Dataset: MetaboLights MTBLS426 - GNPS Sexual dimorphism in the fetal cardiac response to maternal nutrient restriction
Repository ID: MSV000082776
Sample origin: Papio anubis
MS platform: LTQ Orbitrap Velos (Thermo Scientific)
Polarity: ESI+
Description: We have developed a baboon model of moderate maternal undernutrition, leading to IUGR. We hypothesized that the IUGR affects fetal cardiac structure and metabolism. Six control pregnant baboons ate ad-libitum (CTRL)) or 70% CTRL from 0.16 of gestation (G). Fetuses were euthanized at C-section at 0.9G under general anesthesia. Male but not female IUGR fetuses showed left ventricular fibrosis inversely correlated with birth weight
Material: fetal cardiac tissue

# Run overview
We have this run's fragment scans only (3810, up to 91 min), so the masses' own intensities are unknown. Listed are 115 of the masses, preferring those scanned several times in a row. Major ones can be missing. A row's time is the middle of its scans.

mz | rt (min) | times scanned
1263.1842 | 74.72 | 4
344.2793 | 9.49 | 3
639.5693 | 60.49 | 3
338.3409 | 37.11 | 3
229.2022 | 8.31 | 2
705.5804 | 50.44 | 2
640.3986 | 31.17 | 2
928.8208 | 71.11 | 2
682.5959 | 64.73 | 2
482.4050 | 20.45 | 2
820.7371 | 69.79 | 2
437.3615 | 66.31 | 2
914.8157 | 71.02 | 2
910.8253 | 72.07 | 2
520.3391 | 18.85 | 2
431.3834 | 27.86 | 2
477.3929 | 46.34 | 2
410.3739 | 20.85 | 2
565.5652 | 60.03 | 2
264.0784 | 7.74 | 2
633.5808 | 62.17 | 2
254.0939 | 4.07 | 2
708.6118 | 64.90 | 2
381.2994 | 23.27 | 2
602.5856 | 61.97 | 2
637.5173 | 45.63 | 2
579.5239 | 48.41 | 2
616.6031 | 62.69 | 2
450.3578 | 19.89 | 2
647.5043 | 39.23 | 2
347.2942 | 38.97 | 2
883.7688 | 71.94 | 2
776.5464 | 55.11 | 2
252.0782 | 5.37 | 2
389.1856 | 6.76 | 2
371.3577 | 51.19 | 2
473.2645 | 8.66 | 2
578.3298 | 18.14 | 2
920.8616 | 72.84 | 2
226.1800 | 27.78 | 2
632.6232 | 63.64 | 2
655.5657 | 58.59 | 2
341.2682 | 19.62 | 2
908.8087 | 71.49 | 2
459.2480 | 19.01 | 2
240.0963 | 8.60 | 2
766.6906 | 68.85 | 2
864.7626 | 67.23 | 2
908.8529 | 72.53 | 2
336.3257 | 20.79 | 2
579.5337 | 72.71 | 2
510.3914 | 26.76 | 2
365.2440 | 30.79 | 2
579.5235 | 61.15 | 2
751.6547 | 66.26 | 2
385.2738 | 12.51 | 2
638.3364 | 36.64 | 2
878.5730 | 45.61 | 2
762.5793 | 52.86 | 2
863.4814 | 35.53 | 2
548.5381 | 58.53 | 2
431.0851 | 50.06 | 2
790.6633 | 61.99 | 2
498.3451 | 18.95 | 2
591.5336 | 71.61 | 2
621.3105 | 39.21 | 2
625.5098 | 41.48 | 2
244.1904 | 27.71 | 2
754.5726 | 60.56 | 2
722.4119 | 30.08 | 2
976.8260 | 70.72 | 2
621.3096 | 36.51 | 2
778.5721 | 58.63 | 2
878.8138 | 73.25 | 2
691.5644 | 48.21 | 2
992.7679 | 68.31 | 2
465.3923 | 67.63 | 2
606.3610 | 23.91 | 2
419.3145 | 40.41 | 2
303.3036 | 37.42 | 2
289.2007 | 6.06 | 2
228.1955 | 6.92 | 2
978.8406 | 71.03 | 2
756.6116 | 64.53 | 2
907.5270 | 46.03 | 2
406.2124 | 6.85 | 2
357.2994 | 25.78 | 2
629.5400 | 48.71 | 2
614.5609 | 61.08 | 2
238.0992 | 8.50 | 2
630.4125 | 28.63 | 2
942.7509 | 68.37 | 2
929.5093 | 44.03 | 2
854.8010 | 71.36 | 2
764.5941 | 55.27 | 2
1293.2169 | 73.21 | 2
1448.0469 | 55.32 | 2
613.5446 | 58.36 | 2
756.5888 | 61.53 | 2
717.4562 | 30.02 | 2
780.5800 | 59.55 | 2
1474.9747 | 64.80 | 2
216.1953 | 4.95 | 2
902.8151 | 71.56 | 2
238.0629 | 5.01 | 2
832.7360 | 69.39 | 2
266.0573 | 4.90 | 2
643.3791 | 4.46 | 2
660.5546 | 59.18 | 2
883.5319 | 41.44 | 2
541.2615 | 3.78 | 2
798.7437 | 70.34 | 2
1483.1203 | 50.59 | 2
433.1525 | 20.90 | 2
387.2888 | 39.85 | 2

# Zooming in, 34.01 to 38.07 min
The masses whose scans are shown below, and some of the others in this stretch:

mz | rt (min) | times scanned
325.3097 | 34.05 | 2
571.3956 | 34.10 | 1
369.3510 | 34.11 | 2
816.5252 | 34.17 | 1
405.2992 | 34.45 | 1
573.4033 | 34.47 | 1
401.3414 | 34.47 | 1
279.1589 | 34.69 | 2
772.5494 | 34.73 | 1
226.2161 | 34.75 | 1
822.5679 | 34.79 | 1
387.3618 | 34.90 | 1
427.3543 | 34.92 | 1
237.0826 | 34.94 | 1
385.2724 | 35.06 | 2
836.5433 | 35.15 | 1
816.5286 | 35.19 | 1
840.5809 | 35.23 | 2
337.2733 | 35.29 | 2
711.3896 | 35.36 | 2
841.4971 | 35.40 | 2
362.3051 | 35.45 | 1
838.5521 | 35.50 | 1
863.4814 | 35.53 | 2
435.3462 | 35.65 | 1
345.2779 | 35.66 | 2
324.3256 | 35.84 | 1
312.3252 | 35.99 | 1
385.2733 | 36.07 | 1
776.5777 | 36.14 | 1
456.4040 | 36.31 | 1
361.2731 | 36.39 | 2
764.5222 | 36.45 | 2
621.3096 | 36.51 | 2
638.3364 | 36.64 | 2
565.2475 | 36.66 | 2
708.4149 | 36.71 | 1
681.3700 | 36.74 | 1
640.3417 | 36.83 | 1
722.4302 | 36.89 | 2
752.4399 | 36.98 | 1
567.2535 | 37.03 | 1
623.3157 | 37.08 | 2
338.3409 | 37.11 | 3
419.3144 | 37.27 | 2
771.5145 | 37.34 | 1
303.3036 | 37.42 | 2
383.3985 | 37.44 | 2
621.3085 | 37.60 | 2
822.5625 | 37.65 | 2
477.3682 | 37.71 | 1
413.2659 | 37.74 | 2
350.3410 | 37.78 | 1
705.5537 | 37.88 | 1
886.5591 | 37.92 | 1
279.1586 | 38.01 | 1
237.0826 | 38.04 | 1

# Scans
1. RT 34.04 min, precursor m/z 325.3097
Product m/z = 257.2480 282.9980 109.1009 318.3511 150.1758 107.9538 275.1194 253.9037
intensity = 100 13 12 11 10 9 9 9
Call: Tentative composition C21H41O2+.
Candidates for C21H40O2 [M+H]+, with the chance of each: cyclopentyl hexadecanoate, CCCCCCCCCCCCCCCC(=O)OC1CCCC1 (0.17) | not listed (0.83)
Fragment ions: 109.1009 C8H13+ | 257.2480 C16H33O2+

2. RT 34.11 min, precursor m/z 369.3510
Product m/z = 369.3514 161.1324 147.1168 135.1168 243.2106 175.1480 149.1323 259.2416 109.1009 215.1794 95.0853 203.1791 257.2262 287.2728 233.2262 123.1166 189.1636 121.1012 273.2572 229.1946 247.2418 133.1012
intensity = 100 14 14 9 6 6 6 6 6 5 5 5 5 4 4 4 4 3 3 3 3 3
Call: The ion is C27H45+. Likely class: Steroids and steroid derivatives.
Fragment ions: 95.0853 C7H11+ | 109.1009 C8H13+ | 121.1012 C9H13+ | 123.1166 C9H15+ | 133.1012 C10H13+ | 135.1168 C10H15+ | 147.1168 C11H15+ | 149.1323 C11H17+ | 161.1324 C12H17+ | 175.1480 C13H19+ | 189.1636 C14H21+ | 203.1791 C15H23+ | 215.1794 C16H23+ | 229.1946 C17H25+ | 233.2262 C17H29+ | 243.2106 C18H27+ | 247.2418 C18H31+ | 257.2262 C19H29+ | 259.2416 C19H31+ | 273.2572 C20H33+ | 287.2728 C21H35+ | 369.3514 C27H45+ (precursor)

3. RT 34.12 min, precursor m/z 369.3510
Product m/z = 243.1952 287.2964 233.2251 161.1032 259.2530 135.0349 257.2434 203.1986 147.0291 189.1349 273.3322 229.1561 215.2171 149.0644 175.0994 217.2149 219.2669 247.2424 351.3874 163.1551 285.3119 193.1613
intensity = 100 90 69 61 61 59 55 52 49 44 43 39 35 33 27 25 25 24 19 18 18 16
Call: The ion is C27H45+. This scan alone may not settle the call. Much of the strong signal is not assigned to this ion.

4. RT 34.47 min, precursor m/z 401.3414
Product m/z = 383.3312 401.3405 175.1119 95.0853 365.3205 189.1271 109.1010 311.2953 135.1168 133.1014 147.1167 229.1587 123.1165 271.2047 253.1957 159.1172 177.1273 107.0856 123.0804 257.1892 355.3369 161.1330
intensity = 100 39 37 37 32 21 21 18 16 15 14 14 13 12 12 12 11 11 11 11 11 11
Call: The ion is C27H45O2+. Likely class: Steroids and steroid derivatives.
Fragment ions: 95.0853 C7H11+ | 107.0856 C8H11+ | 109.1010 C8H13+ | 123.0804 C8H11O+ | 123.1165 C9H15+ | 133.1014 C10H13+ | 135.1168 C10H15+ | 147.1167 C11H15+ | 159.1172 C12H15+ | 161.1330 C12H17+ | 175.1119 C12H15O+ | 177.1273 C12H17O+ | 189.1271 C13H17O+ | 229.1587 C16H21O+ | 257.1892 C18H25O+ | 271.2047 C19H27O+ | 311.2953 C20H39O2+ | 355.3369 C26H43+ | 365.3205 C27H41+ | 383.3312 C27H43O+ | 401.3405 C27H45O2+ (precursor)

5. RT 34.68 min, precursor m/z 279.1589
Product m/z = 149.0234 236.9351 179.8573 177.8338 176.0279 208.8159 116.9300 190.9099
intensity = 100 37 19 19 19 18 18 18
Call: Likely formula C16H22O4 ([M+H]+, ion C16H23O4+).

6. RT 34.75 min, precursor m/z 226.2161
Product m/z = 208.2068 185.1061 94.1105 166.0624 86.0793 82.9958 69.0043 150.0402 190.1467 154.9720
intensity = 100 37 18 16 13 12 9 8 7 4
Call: Tentative composition C14H28NO+.
Fragment ions: 208.2068 C14H26N+

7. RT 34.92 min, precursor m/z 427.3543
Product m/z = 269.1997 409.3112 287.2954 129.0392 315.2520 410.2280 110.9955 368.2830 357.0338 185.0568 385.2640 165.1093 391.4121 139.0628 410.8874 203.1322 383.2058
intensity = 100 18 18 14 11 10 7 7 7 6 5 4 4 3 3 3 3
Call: Ranked ion formulas (unconfirmed): C24H47N2O4+, score 0.10. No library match.

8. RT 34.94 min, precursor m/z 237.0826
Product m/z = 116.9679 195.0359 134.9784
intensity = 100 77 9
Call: Reads as inorganic or metal-containing ion.

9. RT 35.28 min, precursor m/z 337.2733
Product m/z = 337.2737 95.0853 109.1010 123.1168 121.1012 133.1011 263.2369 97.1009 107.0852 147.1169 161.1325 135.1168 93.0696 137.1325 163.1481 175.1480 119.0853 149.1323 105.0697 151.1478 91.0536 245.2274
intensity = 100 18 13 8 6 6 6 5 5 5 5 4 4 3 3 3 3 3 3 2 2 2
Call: Likely the lipid MG 18:2 (C21H38O4, [M+H-H2O]+).
Fragment ions: 91.0536 C7H7+ | 93.0696 C7H9+ | 95.0853 C7H11+ | 97.1009 C7H13+ | 105.0697 C8H9+ | 107.0852 C8H11+ | 109.1010 C8H13+ | 119.0853 C9H11+ | 121.1012 C9H13+ | 123.1168 C9H15+ | 133.1011 C10H13+ | 135.1168 C10H15+ | 137.1325 C10H17+ | 147.1169 C11H15+ | 149.1323 C11H17+ | 151.1478 C11H19+ | 161.1325 C12H17+ | 163.1481 C12H19+ | 175.1480 C13H19+ | 245.2274 C18H29+ | 263.2369 C18H31O+ | 337.2737 C21H37O3+ (precursor)

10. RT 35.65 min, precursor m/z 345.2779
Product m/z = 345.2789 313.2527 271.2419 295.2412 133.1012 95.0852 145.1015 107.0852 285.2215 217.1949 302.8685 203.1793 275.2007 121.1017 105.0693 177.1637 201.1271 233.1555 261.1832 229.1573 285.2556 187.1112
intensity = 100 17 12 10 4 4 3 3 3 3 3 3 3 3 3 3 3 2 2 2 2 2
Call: The ion is C23H37O2+. Likely class: Fatty Acyls.
Fragment ions: 95.0852 C7H11+ | 105.0693 C8H9+ | 107.0852 C8H11+ | 121.1017 C9H13+ | 133.1012 C10H13+ | 145.1015 C11H13+ | 177.1637 C13H21+ | 187.1112 C13H15O+ | 201.1271 C14H17O+ | 203.1793 C15H23+ | 217.1949 C16H25+ | 229.1573 C16H21O+ | 271.2419 C20H31+ | 275.2007 C18H27O2+ | 285.2215 C20H29O+ | 295.2412 C22H31+ | 313.2527 C22H33O+ | 345.2789 C23H37O2+ (precursor)

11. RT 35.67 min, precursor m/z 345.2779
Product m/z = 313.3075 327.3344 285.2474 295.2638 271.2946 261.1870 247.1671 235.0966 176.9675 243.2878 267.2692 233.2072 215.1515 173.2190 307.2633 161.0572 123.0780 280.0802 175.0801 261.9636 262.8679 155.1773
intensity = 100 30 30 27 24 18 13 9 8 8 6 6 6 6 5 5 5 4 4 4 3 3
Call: The ion is C23H37O2+. This scan alone may not settle the call. Much of the strong signal is not assigned to this ion.

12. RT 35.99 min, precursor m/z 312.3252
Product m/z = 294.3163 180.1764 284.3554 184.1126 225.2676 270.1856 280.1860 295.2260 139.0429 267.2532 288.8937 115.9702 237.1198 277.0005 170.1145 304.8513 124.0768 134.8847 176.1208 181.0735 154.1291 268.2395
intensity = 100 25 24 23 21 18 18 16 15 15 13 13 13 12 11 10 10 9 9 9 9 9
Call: The ion is C20H42NO+. Much of the strong signal is not assigned to this ion.

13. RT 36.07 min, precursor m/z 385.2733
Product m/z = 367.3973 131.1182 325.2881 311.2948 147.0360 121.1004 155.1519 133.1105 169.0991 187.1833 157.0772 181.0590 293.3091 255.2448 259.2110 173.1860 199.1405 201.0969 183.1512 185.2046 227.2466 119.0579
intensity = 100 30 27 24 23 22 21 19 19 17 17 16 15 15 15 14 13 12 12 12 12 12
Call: By mass alone: 131.1182 C6H15N2O+, 121.1004 C9H13+. No formula scored well. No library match.

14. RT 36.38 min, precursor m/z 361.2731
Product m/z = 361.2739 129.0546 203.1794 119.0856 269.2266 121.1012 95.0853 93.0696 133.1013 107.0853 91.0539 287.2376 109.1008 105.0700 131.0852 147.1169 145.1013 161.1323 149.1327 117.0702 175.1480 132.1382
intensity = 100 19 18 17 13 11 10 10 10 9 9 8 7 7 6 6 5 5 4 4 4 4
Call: The ion is C23H37O3+.
Fragment ions: 91.0539 C7H7+ | 93.0696 C7H9+ | 95.0853 C7H11+ | 105.0700 C8H9+ | 107.0853 C8H11+ | 109.1008 C8H13+ | 117.0702 C9H9+ | 119.0856 C9H11+ | 121.1012 C9H13+ | 129.0546 C6H9O3+ | 131.0852 C10H11+ | 133.1013 C10H13+ | 145.1013 C11H13+ | 147.1169 C11H15+ | 149.1327 C11H17+ | 161.1323 C12H17+ | 175.1480 C13H19+ | 203.1794 C15H23+ | 269.2266 C20H29+ | 287.2376 C20H31O+ | 361.2739 C23H37O3+ (precursor)

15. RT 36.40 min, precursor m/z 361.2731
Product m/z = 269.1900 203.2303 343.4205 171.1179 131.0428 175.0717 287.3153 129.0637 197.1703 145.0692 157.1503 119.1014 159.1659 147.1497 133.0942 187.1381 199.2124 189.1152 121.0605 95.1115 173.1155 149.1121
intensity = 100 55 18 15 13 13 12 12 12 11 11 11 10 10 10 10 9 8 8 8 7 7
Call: Tentative composition C23H37O3+. Much of the strong signal is not assigned to this ion.

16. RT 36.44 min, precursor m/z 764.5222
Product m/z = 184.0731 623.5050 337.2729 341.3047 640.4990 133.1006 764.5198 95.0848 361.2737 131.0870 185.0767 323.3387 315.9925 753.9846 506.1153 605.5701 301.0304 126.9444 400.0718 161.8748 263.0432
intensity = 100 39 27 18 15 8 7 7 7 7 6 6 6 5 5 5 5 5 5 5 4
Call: The ion is C43H75NO8P+. Likely class: Glycerophospholipids.
Fragment ions: 95.0848 C7H11+ | 133.1006 C10H13+ | 184.0731 C5H15NO4P+ | 337.2729 C21H37O3+ | 341.3047 C21H41O3+ | 361.2737 C23H37O3+ | 623.5050 C41H67O4+ | 640.4990 C41H69O3P+• | 764.5198 C43H75NO8P+ (precursor)

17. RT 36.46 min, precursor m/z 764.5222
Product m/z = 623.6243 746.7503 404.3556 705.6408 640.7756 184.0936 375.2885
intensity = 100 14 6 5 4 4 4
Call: The ion is C43H75NO8P+. This scan alone may not settle the call. Much of the strong signal is not assigned to this ion.

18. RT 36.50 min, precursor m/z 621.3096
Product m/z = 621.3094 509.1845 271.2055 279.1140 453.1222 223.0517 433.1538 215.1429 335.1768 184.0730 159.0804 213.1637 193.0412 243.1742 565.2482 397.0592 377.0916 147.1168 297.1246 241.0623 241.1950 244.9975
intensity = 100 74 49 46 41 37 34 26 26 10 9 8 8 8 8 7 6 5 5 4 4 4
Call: Likely formula C33H50O7P2 ([M+H]+, ion C33H51O7P2+). Likely class: Benzene and substituted derivatives.
Fragment ions: 147.1168 C11H15+ | 159.0804 C11H11O+ | 213.1637 C16H21+ | 215.1429 C15H19O+ | 223.0517 C11H12O3P+ | 241.0623 C11H14O4P+ | 241.1950 C18H25+ | 243.1742 C17H23O+ | 244.9975 C5H11O7P2+ | 271.2055 C19H27O+ | 279.1140 C15H20O3P+ | 297.1246 C15H22O4P+ | 335.1768 C19H28O3P+ | 377.0916 C15H23O7P2+ | 397.0592 C17H19O7P2+ | 433.1538 C19H31O7P2+ | 453.1222 C21H27O7P2+ | 509.1845 C25H35O7P2+ | 565.2482 C29H43O7P2+ | 621.3094 C33H51O7P2+ (precursor)

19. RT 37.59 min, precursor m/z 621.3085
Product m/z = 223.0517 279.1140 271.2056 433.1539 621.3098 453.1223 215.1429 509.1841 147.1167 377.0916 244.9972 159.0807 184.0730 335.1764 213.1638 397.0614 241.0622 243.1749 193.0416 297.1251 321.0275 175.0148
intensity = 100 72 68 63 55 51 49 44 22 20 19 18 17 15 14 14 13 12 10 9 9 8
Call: Likely formula C33H50O7P2 ([M+H]+, ion C33H51O7P2+). Likely class: Benzene and substituted derivatives.
Fragment ions: 147.1167 C11H15+ | 159.0807 C11H11O+ | 175.0148 C6H8O4P+ | 213.1638 C16H21+ | 215.1429 C15H19O+ | 223.0517 C11H12O3P+ | 241.0622 C11H14O4P+ | 243.1749 C17H23O+ | 244.9972 C5H11O7P2+ | 271.2056 C19H27O+ | 279.1140 C15H20O3P+ | 297.1251 C15H22O4P+ | 321.0275 C11H15O7P2+ | 335.1764 C19H28O3P+ | 377.0916 C15H23O7P2+ | 397.0614 C17H19O7P2+ | 433.1539 C19H31O7P2+ | 453.1223 C21H27O7P2+ | 509.1841 C25H35O7P2+ | 621.3098 C33H51O7P2+ (precursor)

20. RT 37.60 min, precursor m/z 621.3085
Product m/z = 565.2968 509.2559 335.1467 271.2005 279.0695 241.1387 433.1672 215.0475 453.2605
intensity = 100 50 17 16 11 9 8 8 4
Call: The ion is C33H51O7P2+. This scan alone may not settle the call. Much of the strong signal is not assigned to this ion.

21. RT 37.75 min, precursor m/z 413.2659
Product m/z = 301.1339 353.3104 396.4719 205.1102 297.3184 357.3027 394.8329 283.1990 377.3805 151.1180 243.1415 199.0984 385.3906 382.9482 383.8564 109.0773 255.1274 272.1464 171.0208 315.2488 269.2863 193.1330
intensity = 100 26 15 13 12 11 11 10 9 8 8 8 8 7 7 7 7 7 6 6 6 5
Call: Tentative composition C24H38NaO4+. Much of the strong signal is not assigned to this ion.

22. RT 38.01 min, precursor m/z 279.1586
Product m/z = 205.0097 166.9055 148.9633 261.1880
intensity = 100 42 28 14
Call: Tentative composition C16H23O4+. This scan alone may not settle the call. Much of the strong signal is not assigned to this ion.

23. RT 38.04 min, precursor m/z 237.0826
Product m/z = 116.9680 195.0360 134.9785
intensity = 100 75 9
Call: Reads as inorganic or metal-containing ion.

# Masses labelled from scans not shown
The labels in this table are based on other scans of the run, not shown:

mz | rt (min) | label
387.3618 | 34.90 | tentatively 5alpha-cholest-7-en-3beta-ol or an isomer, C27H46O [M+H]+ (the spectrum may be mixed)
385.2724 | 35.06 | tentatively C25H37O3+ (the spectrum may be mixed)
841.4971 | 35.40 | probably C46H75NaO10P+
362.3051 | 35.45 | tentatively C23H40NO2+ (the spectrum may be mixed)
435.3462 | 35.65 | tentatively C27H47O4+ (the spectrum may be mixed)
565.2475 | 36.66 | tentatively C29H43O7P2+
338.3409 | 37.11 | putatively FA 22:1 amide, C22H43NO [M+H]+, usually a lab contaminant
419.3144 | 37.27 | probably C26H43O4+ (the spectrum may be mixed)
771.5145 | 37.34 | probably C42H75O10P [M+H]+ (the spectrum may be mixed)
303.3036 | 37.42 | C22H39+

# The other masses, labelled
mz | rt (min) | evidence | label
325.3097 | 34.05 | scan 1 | tentatively C21H41O2+
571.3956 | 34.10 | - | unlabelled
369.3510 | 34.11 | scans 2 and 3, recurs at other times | C27H45+ (perhaps background, or a peak's tail)
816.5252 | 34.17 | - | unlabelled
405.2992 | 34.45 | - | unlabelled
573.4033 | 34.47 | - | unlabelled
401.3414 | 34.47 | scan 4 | C27H45O2+
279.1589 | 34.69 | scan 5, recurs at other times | probably C16H22O4 [M+H]+ (perhaps background, or a peak's tail)
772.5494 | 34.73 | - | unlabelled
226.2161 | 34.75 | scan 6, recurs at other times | tentatively C14H28NO+ (perhaps background, or a peak's tail)
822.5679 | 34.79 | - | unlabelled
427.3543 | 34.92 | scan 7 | unlabelled
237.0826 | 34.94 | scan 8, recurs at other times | probably an inorganic or metal-containing ion (perhaps background, or a peak's tail)
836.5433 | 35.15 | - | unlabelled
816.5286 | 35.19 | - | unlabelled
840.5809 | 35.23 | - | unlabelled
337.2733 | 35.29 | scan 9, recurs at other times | likely MG 18:2, C21H38O4 [M+H-H2O]+ (perhaps background, or a peak's tail)
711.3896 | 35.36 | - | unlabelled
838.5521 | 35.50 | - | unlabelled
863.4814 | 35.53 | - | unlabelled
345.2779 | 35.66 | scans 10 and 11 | C23H37O2+
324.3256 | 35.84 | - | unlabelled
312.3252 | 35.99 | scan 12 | probably C20H42NO+ (the spectrum may be mixed)
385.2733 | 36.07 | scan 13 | unlabelled
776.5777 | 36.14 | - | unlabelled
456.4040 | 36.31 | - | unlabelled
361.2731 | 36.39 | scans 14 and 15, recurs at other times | C23H37O3+ (perhaps background, or a peak's tail)
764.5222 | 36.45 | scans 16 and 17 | C43H75NO8P+
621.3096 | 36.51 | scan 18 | probably C33H50O7P2 [M+H]+
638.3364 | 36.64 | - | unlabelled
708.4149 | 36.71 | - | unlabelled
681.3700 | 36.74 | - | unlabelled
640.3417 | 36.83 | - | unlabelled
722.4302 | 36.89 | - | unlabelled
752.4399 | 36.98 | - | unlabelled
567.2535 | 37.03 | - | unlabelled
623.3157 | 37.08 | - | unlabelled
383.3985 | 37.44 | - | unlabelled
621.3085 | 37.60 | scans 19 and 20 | probably C33H50O7P2 [M+H]+
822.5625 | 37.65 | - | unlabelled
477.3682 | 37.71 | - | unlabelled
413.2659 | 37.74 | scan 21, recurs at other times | tentatively C24H38NaO4+ (the spectrum may be mixed) (perhaps background, or a peak's tail)
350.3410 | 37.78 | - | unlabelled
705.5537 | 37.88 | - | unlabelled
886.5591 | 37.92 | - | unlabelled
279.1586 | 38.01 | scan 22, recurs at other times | tentatively C16H23O4+ (the spectrum may be mixed) (perhaps background, or a peak's tail)
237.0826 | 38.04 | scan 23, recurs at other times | probably an inorganic or metal-containing ion (perhaps background, or a peak's tail)